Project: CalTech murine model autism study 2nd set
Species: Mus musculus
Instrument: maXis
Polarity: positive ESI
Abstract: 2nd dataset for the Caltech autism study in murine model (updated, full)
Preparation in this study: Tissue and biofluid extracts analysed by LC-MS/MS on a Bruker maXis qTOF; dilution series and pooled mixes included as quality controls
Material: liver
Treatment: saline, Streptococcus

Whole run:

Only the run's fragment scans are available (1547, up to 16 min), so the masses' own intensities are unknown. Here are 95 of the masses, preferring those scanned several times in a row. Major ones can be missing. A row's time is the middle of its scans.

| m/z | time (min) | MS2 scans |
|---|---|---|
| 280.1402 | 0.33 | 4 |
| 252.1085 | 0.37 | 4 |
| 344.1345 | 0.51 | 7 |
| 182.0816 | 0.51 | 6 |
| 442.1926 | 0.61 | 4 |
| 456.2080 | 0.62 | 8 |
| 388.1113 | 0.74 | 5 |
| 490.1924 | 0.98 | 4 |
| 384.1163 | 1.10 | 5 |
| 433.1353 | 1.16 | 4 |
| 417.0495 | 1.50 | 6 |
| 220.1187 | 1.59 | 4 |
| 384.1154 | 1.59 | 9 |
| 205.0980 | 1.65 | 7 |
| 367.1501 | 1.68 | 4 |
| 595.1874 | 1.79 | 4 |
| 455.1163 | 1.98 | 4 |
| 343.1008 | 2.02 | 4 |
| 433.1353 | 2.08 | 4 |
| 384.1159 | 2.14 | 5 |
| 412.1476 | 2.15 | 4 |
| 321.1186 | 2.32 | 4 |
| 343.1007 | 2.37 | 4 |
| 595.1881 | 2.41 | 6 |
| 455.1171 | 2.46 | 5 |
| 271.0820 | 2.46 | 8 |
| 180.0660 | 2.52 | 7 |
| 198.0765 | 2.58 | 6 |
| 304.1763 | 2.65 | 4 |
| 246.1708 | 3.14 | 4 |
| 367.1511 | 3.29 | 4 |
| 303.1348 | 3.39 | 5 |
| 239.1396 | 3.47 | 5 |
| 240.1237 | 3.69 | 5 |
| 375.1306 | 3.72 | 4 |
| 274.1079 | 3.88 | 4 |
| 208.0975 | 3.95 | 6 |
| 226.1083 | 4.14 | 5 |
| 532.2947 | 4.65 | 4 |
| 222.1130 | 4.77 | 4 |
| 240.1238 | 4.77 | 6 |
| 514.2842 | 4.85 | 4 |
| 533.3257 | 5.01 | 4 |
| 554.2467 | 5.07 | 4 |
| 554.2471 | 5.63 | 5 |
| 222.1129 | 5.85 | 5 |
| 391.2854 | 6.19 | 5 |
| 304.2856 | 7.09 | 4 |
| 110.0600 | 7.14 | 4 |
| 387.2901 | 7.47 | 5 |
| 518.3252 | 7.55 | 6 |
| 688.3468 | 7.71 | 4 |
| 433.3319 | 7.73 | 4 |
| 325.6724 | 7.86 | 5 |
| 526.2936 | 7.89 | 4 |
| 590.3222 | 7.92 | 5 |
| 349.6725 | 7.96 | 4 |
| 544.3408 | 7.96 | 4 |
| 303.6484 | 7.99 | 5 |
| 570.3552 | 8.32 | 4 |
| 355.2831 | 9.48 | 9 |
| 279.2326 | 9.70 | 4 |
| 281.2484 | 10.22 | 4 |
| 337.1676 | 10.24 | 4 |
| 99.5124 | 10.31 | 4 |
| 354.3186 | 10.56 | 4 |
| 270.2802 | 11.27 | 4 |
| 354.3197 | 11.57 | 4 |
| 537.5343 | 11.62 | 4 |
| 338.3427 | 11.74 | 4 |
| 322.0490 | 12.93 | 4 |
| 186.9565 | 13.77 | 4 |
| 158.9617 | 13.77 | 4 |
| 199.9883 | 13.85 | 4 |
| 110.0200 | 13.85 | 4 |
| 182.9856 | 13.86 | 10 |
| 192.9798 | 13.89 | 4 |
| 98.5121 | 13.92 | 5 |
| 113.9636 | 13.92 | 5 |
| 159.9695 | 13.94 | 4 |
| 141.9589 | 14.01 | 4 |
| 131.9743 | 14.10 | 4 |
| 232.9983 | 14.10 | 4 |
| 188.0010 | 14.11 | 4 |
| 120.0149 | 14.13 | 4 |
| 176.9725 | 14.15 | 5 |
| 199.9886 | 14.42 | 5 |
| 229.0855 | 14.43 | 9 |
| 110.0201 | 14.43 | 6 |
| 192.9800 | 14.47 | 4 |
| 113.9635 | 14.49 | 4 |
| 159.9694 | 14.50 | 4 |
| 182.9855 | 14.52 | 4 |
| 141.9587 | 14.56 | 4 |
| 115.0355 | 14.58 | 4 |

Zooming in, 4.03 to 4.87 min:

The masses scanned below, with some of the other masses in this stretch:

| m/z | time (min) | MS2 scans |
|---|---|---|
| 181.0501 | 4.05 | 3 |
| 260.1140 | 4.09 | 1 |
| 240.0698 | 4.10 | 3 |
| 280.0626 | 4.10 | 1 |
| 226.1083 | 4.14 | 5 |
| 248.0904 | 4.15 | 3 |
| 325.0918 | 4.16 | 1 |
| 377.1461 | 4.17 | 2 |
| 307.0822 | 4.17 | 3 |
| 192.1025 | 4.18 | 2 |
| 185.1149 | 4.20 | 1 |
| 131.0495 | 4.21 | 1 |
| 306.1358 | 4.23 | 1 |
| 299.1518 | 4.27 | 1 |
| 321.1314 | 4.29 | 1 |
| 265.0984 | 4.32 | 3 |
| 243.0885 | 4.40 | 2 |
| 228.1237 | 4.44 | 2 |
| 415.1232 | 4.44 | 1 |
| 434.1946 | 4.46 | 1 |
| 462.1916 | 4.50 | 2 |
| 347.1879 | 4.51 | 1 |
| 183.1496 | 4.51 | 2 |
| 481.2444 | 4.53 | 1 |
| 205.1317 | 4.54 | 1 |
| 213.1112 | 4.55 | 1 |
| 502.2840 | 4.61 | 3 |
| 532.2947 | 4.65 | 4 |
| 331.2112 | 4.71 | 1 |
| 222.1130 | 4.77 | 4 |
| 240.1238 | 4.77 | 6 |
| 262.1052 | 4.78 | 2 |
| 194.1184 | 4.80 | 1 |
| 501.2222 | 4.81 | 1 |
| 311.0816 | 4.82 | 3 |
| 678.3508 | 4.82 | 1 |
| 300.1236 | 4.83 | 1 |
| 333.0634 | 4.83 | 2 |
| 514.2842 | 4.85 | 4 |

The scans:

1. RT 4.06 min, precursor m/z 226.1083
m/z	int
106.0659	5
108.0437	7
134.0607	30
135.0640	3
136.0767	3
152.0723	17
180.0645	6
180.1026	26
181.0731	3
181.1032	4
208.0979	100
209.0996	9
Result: C11H16NO4+; most likely C11H15NO4 as [M+H]+. No structure assigned.
Peak formulas, by exact mass:
- 106.0659 C7H8N+
- 108.0437 C6H6NO+
- 134.0607 C8H8NO+ loss of C3H8O3
- 180.1026 C10H14NO2+ loss of CH2O2
- 208.0979 C11H14NO3+ loss of H2O
Chance of each structure for C11H15NO4 [M+H]+:
- CCOC(=O)C(C)n1c(C=O)ccc1CO (in silico) 0.15
- other 0.85

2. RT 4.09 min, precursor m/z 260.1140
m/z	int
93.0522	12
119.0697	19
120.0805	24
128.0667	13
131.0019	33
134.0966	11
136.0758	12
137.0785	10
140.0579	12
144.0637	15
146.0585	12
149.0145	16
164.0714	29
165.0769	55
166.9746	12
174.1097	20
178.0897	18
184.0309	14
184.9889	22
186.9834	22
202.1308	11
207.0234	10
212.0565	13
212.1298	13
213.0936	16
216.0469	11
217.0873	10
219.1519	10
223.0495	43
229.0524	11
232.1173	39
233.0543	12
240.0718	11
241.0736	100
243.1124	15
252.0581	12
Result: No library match. No confident formula. Low-mass fragments fit 119.0697 C5H11O3+.

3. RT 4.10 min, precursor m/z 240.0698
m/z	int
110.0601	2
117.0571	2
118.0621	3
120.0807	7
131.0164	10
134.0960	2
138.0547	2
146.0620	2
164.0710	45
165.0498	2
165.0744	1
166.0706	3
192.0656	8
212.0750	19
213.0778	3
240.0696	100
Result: Ion formula probably C11H14NO3S+.
Peak formulas, by exact mass:
- 110.0601 C6H8NO+
- 120.0807 C8H10N+
- 131.0164 C5H7O2S+
- 134.0960 C9H12N+
- 164.0710 C9H10NO2+ loss of C2H4OS
- 192.0656 C10H10NO3+ loss of CH4S
- 212.0750 C10H14NO2S+ loss of CO
- 240.0696 C11H14NO3S+ (precursor)

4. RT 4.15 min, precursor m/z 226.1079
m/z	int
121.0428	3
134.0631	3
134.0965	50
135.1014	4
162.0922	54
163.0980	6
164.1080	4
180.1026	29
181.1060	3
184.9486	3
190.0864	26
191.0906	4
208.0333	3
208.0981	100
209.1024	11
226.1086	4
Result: C11H16NO4+; most likely C11H15NO4 as [M+H]+. No structure assigned.
Peak formulas, by exact mass:
- 134.0965 C9H12N+ loss of C2H4O4
- 162.0922 C10H12NO+ loss of CH2O2 + H2O
- 164.1080 C10H14NO+ loss of CH2O3
- 180.1026 C10H14NO2+ loss of CH2O2
- 190.0864 C11H12NO2+ loss of 2 H2O
- 208.0981 C11H14NO3+ loss of H2O
- 226.1086 C11H16NO4+ (precursor)

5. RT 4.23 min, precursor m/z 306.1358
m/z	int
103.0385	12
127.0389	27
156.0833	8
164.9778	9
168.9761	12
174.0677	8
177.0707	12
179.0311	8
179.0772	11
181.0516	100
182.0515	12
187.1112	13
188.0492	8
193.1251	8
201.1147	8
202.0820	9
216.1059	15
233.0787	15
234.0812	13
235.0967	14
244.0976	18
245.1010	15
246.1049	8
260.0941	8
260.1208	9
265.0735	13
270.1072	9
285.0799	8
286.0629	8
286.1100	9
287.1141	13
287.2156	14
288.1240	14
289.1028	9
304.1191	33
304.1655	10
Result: Ion formula probably C16H20NO5+. This scan alone may not settle the call.

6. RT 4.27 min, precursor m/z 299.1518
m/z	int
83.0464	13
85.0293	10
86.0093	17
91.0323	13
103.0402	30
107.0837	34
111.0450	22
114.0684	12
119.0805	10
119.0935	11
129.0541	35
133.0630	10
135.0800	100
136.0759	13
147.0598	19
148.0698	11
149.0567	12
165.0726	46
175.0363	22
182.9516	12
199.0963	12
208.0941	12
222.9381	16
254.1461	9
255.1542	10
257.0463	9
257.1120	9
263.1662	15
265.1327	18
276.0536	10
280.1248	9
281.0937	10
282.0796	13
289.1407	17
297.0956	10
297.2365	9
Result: Ion formula probably C15H23O6+. This scan alone may not settle the call. Much of the strong signal is not assigned to this ion.

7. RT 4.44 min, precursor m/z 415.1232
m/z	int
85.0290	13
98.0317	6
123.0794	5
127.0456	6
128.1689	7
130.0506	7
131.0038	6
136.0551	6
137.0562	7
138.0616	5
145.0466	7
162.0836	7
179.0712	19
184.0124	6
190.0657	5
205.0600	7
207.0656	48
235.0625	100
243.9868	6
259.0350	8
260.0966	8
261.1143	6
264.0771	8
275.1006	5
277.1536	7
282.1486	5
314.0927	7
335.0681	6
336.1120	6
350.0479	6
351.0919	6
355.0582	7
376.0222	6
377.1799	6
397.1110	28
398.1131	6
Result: Level 4: C19H21ClF2N2O4 | [M+H]+.
Peak formulas, by exact mass:
- 85.0290 C4H5O2+
- 130.0506 C5H8NO3+
- 136.0551 C8H7FN+
- 137.0562 C3H9N2O4+
- 145.0466 C7H7F2O+
- 207.0656 C11H11O4+
- 235.0625 C12H12ClN2O+
- 259.0350 C12H10ClF2O2+
- 264.0771 C14H15ClNO2+
- 314.0927 C18H17ClNO2+
- 397.1110 C19H20ClF2N2O3+ loss of H2O

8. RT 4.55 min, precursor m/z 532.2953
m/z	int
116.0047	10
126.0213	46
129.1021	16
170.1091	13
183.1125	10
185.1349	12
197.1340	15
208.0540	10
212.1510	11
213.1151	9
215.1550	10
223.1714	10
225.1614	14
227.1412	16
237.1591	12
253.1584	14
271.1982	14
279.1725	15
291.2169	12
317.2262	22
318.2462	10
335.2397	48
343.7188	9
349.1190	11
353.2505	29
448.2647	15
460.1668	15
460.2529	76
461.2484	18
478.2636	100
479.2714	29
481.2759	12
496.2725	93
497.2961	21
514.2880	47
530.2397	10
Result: C26H46NO8S+; most likely C26H45NO8S as [M+H]+. No structure assigned. Likely class: Steroids and steroid derivatives.
Peak formulas, by exact mass:
- 126.0213 C2H8NO3S+
- 170.1091 C13H14+•
- 185.1349 C11H21S+
- 197.1340 C15H17+
- 208.0540 C14H8O2+•
- 223.1714 C14H23O2+
- 253.1584 C18H21O+
- 317.2262 C24H29+
- 318.2462 C17H36NO2S+
- 349.1190 C14H23NO7S+•
- 460.2529 C26H38NO4S+
- 461.2484 C22H39NO7S+•
- 478.2636 C26H40NO5S+ loss of 3 H2O
- 496.2725 C26H42NO6S+ loss of 2 H2O
- 497.2961 C26H43NO8+•
- 514.2880 C26H44NO7S+ loss of H2O

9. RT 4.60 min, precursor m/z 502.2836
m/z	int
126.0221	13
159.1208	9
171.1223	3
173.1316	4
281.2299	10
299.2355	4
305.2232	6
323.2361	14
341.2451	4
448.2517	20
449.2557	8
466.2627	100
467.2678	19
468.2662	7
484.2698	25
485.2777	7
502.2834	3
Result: C25H44NO7S+; most likely C25H43NO7S as [M+H]+. No structure assigned. Likely class: Steroids and steroid derivatives.
Peak formulas, by exact mass:
- 126.0221 C2H8NO3S+
- 159.1208 C9H19S+
- 173.1316 C13H17+
- 281.2299 C18H33S+
- 299.2355 C21H31O+
- 323.2361 C23H31O+
- 448.2517 C25H38NO4S+ loss of 3 H2O
- 466.2627 C25H40NO5S+ loss of 2 H2O
- 502.2834 C25H44NO7S+ (precursor)
Chance of each structure for C25H43NO7S [M+H]+:
- CC(CC(=O)NCCS(=O)(=O)O)C1CCC2C3C(O)C(O)C4CC(O)CCC4(C)C3CCC12C (in silico) 0.14
- CC(CC(=O)NCCS(=O)(=O)O)C1CCC2C3C(O)CC4CC(O)CCC4(C)C3CC(O)C12C 0.06
- other 0.80

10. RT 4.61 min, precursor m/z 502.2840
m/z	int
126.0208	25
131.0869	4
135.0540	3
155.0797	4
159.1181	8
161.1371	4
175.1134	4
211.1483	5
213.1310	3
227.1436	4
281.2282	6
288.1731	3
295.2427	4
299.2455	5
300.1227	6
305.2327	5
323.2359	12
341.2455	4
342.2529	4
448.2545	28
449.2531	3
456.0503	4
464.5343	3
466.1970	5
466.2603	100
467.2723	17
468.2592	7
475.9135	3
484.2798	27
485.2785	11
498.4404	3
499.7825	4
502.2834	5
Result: C25H44NO7S+; most likely C25H43NO7S as [M+H]+. No structure assigned. Likely class: Steroids and steroid derivatives.
Peak formulas, by exact mass:
- 159.1181 C12H15+
- 211.1483 C16H19+
- 227.1436 C16H19O+
- 281.2282 C18H33S+
- 295.2427 C22H31+
- 323.2359 C23H31O+
- 448.2545 C25H38NO4S+ loss of 3 H2O
- 466.2603 C25H40NO5S+ loss of 2 H2O
- 467.2723 C25H41NO5S+•
- 485.2785 C25H43NO6S+•
- 502.2834 C25H44NO7S+ (precursor)
Chance of each structure for C25H43NO7S [M+H]+:
- CC(CC(=O)NCCS(=O)(=O)O)C1CCC2C3C(O)C(O)C4CC(O)CCC4(C)C3CCC12C (in silico) 0.14
- CC(CC(=O)NCCS(=O)(=O)O)C1CCC2C3C(O)CC4CC(O)CCC4(C)C3CC(O)C12C 0.06
- other 0.80

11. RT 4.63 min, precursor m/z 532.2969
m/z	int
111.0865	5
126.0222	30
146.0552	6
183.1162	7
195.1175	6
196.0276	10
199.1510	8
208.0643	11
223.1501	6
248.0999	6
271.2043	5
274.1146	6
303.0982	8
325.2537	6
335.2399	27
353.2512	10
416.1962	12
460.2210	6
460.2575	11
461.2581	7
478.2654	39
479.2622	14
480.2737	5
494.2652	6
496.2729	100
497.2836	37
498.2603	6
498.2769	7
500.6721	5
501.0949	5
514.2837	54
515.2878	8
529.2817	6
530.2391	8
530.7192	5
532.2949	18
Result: C26H46NO8S+; most likely C26H45NO8S as [M+H]+. No structure assigned. Likely class: Steroids and steroid derivatives.
Peak formulas, by exact mass:
- 126.0222 C2H8NO3S+
- 183.1162 C14H15+
- 195.1175 C15H15+
- 196.0276 C5H10NO5S+
- 199.1510 C12H23S+
- 208.0643 C7H14NO4S+
- 223.1501 C17H19+
- 271.2043 C19H27O+
- 325.2537 C23H33O+
- 353.2512 C21H37O2S+
- 461.2581 C23H41O7S+ loss of C3H5NO
- 478.2654 C26H40NO5S+ loss of 3 H2O
- 496.2729 C26H42NO6S+ loss of 2 H2O
- 497.2836 C26H43NO6S+•
- 514.2837 C26H44NO7S+ loss of H2O
- 532.2949 C26H46NO8S+ (precursor)

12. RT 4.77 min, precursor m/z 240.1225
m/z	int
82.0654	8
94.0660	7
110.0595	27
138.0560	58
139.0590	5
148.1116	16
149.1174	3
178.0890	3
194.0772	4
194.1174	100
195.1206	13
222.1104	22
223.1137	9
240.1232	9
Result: C12H18NO4+; most likely C12H17NO4 as [M+H]+. No structure assigned.
Peak formulas, by exact mass:
- 82.0654 C5H8N+
- 94.0660 C6H8N+
- 110.0595 C6H8NO+
- 138.0560 C7H8NO2+
- 148.1116 C10H14N+ loss of C2H4O4
- 194.1174 C11H16NO2+ loss of CH2O2
- 240.1232 C12H18NO4+ (precursor)

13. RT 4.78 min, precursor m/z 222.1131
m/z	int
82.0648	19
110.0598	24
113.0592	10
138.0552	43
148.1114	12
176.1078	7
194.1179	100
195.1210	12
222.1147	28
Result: Appears at about the same time as scan 12, and the two masses fit one molecule, C12H17NO4, as [M+H]+ there and [M+H-H2O]+ here. So this ion is probably C12H16NO3+.
Peak formulas, by exact mass:
- 82.0648 C5H8N+
- 110.0598 C6H8NO+
- 113.0592 C6H9O2+
- 138.0552 C7H8NO2+ loss of C5H8O
- 148.1114 C10H14N+ loss of C2H2O3
- 176.1078 C11H14NO+ loss of CH2O2
- 194.1179 C11H16NO2+ loss of CO
- 222.1147 C12H16NO3+ (precursor)

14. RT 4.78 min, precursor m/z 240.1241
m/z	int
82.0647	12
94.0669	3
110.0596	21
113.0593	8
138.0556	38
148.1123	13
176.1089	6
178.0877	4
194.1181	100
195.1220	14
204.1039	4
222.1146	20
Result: C12H18NO4+; most likely C12H17NO4 as [M+H]+. No structure assigned.
Peak formulas, by exact mass:
- 82.0647 C5H8N+
- 110.0596 C6H8NO+
- 113.0593 C6H9O2+
- 138.0556 C7H8NO2+
- 148.1123 C10H14N+ loss of C2H4O4
- 178.0877 C10H12NO2+ loss of C2H6O2
- 194.1181 C11H16NO2+ loss of CH2O2
- 204.1039 C12H14NO2+ loss of 2 H2O
- 222.1146 C12H16NO3+ loss of H2O

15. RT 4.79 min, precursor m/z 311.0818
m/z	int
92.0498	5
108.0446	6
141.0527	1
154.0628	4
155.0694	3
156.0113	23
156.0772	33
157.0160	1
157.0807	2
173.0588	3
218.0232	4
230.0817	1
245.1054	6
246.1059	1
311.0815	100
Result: [M+H]+ of C12H14N4O4S: Sulfadimethoxine, COc1cc(NS(=O)(=O)c2ccc(N)cc2)nc(OC)n1, or an isomer much like it.
Peak formulas, by exact mass:
- 92.0498 C6H6N+
- 108.0446 C6H6NO+
- 154.0628 C8H10O3+•
- 156.0113 C6H6NO2S+
- 156.0772 C6H10N3O2+
- 218.0232 C6H8N3O4S+ loss of C6H7N
- 245.1054 C12H13N4O2+ loss of H2O2S
- 311.0815 C12H15N4O4S+ (precursor)
Chance of each structure for C12H14N4O4S [M+H]+:
- Sulfadimethoxine, COc1cc(NS(=O)(=O)c2ccc(N)cc2)nc(OC)n1 0.40
- sulphamoprine, COc1cc(OC)nc(NS(=O)(=O)c2ccc(N)cc2)n1 0.09
- Sulfadoxine, COc1ncnc(NS(=O)(=O)c2ccc(N)cc2)c1OC 0.05
- other 0.46

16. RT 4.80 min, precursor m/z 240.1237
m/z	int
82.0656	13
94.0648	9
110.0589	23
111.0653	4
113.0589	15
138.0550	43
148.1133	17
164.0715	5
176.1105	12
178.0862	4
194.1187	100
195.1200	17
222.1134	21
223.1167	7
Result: C12H18NO4+; most likely C12H17NO4 as [M+H]+. No structure assigned.
Peak formulas, by exact mass:
- 82.0656 C5H8N+
- 94.0648 C6H8N+
- 113.0589 C6H9O2+
- 138.0550 C7H8NO2+
- 148.1133 C10H14N+ loss of C2H4O4
- 164.0715 C9H10NO2+ loss of C3H8O2
- 194.1187 C11H16NO2+ loss of CH2O2
- 222.1134 C12H16NO3+ loss of H2O

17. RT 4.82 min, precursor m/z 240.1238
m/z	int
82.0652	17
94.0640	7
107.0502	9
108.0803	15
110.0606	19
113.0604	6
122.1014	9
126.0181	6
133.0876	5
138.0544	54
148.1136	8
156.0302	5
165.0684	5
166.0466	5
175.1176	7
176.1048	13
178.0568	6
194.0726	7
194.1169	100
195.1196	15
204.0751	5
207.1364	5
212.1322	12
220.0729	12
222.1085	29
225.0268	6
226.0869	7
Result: C12H18NO4+; most likely C12H17NO4 as [M+H]+. No structure assigned.
Peak formulas, by exact mass:
- 82.0652 C5H8N+
- 107.0502 C7H7O+
- 108.0803 C7H10N+
- 110.0606 C6H8NO+
- 113.0604 C6H9O2+
- 126.0181 C5H4NO3+
- 138.0544 C7H8NO2+
- 148.1136 C10H14N+ loss of C2H4O4
- 156.0302 C6H6NO4+ loss of C6H12
- 194.1169 C11H16NO2+ loss of CH2O2

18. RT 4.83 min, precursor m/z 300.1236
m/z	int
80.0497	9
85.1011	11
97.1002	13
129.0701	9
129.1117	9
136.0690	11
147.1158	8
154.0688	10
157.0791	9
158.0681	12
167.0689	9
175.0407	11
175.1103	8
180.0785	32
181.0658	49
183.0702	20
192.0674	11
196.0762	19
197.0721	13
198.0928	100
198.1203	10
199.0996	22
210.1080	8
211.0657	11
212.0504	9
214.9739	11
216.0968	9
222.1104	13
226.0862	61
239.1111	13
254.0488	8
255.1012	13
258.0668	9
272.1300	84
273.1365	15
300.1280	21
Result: C17H18NO4+; most likely C17H17NO4 as [M+H]+. No structure assigned.
Peak formulas, by exact mass:
- 80.0497 C5H6N+
- 97.1002 C7H13+
- 129.0701 C10H9+
- 175.0407 C10H7O3+
- 180.0785 C10H12O3+•
- 181.0658 C13H9O+
- 192.0674 C10H10NO3+
- 196.0762 C13H10NO+
- 198.0928 C13H12NO+
- 199.0996 C13H13NO+•
- 226.0862 C14H12NO2+ loss of C3H6O2
- 255.1012 C16H15O3+ loss of CH3NO
- 272.1300 C16H18NO3+ loss of CO

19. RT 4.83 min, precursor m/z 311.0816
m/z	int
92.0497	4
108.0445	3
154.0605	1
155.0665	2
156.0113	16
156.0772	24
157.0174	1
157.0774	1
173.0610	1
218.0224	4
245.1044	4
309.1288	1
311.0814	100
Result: Level 2: Sulfadimethoxine | C12H14N4O4S | [M+H]+ | COc1cc(NS(=O)(=O)c2ccc(N)cc2)nc(OC)n1.
Peak formulas, by exact mass:
- 92.0497 C6H6N+
- 108.0445 C6H6NO+
- 154.0605 C6H8N3O2+
- 156.0113 C6H6NO2S+
- 156.0772 C6H10N3O2+
- 218.0224 C6H8N3O4S+ loss of C6H7N
- 245.1044 C12H13N4O2+ loss of H2O2S
- 311.0814 C12H15N4O4S+ (precursor)

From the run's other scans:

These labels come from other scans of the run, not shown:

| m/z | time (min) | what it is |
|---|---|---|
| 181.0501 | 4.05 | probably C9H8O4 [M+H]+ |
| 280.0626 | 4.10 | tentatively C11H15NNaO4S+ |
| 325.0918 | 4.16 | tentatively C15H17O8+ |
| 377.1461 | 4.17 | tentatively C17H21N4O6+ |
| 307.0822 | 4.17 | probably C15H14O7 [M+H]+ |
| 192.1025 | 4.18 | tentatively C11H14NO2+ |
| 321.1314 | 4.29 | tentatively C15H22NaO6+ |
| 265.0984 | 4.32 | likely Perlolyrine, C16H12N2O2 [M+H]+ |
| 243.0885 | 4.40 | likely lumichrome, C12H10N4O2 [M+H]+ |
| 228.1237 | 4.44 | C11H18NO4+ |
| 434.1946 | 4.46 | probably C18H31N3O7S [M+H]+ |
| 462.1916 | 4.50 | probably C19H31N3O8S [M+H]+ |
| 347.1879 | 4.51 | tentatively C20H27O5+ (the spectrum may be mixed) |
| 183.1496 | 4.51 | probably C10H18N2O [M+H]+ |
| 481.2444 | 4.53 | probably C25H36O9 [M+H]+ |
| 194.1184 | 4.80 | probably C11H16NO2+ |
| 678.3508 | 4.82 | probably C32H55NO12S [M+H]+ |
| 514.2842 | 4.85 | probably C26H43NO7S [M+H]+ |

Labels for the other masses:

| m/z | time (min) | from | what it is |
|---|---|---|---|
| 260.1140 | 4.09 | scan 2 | unassigned |
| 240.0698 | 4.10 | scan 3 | tentatively C11H14NO3S+ |
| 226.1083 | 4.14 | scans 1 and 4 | probably C11H15NO4 [M+H]+ |
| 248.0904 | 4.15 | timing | probably [M+Na]+ of the molecule that gives 226.1083 (C11H15NO4) |
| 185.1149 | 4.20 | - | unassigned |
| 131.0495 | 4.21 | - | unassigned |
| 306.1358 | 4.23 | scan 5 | tentatively C16H20NO5+ |
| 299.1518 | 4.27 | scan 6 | tentatively C15H23O6+ (the spectrum may be mixed) |
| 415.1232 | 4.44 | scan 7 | probably C19H21ClF2N2O4 [M+H]+ |
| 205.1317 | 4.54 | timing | probably [M+Na]+ of the molecule that gives 183.1496 (C10H18N2O) |
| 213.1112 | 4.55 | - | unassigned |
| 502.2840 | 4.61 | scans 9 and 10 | probably C25H43NO7S [M+H]+ |
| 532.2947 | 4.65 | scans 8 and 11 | probably C26H45NO8S [M+H]+ |
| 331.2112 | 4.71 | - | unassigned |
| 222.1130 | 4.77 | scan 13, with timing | probably [M+H-H2O]+ of the molecule that gives 240.1238 (C12H17NO4) |
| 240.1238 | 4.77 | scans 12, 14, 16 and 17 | probably C12H17NO4 [M+H]+ |
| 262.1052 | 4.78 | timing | probably [M+Na]+ of the molecule that gives 240.1238 (C12H17NO4) |
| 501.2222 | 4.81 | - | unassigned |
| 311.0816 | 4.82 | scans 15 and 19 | Sulfadimethoxine or an isomer, C12H14N4O4S [M+H]+, often an added standard |
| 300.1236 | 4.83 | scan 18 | probably C17H17NO4 [M+H]+ |
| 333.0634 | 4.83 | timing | probably [M+Na]+ of the molecule that gives 311.0816 (Sulfadimethoxine or an isomer), often an added standard |

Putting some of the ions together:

- At 4.14 min, 2 masses probably come from one molecule, C11H15NO4: 226.1083 [M+H]+ and 248.0904 [M+Na]+.
- At 4.51 min, 2 masses probably come from one molecule, C10H18N2O: 183.1496 [M+H]+ and 205.1317 [M+Na]+.
- At 4.77 min, 3 masses probably come from one molecule, C12H17NO4: 240.1238 [M+H]+, 262.1052 [M+Na]+ and 222.1130 [M+H-H2O]+.
- At 4.82 min, 2 masses probably come from one molecule, Sulfadimethoxine or an isomer (C12H14N4O4S), often an added standard: 311.0816 [M+H]+ and 333.0634 [M+Na]+.